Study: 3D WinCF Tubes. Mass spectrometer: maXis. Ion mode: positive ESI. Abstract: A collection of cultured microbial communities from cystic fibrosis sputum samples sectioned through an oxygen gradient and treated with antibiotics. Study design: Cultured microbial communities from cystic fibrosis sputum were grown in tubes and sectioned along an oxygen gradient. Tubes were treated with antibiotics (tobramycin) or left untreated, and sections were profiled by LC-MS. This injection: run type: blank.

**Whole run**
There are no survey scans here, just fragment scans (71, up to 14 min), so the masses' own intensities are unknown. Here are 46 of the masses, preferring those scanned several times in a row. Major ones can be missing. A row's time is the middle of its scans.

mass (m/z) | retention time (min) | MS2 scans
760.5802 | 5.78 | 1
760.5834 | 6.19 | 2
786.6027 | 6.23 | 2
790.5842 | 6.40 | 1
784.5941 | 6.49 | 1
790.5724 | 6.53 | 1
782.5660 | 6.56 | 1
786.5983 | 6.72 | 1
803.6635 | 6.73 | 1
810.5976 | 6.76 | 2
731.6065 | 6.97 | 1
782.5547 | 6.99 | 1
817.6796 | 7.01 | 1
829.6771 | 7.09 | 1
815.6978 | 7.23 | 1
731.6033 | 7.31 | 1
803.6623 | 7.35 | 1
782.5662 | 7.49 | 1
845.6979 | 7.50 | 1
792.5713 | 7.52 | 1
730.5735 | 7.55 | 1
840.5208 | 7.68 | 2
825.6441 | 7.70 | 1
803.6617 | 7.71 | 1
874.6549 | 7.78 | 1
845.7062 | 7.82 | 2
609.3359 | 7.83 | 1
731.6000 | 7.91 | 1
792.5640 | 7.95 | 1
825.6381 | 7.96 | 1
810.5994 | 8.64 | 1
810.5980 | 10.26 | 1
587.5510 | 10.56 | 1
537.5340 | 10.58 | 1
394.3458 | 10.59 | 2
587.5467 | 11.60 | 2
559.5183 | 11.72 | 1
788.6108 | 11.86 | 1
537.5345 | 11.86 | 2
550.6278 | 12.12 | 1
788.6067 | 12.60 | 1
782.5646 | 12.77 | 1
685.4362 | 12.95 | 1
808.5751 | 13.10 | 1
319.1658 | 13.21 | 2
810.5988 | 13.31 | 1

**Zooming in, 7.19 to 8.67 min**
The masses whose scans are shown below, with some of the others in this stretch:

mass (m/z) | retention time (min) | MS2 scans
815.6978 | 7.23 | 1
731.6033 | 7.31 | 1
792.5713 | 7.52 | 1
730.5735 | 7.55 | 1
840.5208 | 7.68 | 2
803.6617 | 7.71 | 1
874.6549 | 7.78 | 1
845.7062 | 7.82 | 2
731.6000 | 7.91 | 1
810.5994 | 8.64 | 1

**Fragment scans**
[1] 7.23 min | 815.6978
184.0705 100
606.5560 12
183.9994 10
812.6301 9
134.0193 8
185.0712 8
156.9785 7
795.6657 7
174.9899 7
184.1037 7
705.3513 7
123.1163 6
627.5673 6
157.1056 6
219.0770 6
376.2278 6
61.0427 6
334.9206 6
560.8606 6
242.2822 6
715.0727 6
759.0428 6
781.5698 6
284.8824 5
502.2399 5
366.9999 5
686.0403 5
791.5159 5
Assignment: Lipid: SM 42:1;O2 (C47H95N2O6P, [M+H]+).
Assigned peaks: 123.1163 = C9H15+; 156.9785 = C4H2N2O3P+; 174.9899 = C4H4N2O4P+; 183.9994 = C3H7NO6P+; 242.2822 = C16H36N+; 606.5560 = C35H77NO4P+

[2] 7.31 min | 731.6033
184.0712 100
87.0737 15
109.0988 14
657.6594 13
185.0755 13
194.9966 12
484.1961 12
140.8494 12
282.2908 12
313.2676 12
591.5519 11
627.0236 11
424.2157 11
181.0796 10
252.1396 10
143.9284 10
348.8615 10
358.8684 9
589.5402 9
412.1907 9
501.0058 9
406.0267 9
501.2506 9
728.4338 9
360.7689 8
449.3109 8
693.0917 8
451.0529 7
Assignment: Level 3: SM 36:1;O2 | C41H83N2O6P | [M+H]+.
Assigned peaks: 252.1396 = C17H18NO+; 449.3109 = C22H46N2O5P+; 591.5519 = C34H76N2O3P+

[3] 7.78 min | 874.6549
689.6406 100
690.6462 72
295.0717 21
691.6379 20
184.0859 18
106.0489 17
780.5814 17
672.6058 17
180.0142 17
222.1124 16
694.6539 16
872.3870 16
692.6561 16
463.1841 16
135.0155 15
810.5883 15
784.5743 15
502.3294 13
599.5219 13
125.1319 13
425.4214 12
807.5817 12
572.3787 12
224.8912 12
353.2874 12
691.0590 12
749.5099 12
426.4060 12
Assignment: Fragments are those of a phosphatidylserine. Mass fits PS 42:1, C48H92NO10P, as [M+H]+.
Assigned peaks: 106.0489 = C3H8NO3+; 125.1319 = C9H17+; 180.0142 = C4H6NO7+; 222.1124 = C12H16NO3+; 426.4060 = C30H52N+; 502.3294 = C26H49NO6P+; 599.5219 = C36H71O6+; 689.6406 = C45H85O4+; 690.6462 = C41H89NO4P+; 691.6379 = C41H88O5P+; 692.6561 = C44H86NO4+; 780.5814 = C45H83NO7P+; 807.5817 = C47H84O8P+

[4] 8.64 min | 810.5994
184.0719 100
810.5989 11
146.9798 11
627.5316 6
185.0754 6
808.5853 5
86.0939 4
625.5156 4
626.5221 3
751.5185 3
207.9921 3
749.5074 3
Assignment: Ion C46H85NO8P+, likely [M+H]+ of C46H84NO8P; structure open. Likely class: Glycerophospholipids.
Assigned peaks: 627.5316 = C41H71O4+; 810.5989 = precursor

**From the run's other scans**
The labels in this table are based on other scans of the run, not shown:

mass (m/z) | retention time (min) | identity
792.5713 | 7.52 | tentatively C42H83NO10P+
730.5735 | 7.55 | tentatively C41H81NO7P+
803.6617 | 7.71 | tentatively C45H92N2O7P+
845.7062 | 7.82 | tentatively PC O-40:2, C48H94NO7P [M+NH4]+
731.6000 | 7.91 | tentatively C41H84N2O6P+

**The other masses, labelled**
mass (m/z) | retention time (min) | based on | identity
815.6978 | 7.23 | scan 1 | SM 42:1;O2, C47H95N2O6P [M+H]+
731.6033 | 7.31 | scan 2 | SM 36:1;O2, C41H83N2O6P [M+H]+
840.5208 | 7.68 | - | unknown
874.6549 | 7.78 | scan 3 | PS 42:1, C48H92NO10P [M+H]+
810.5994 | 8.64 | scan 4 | probably C46H84NO8P [M+H]+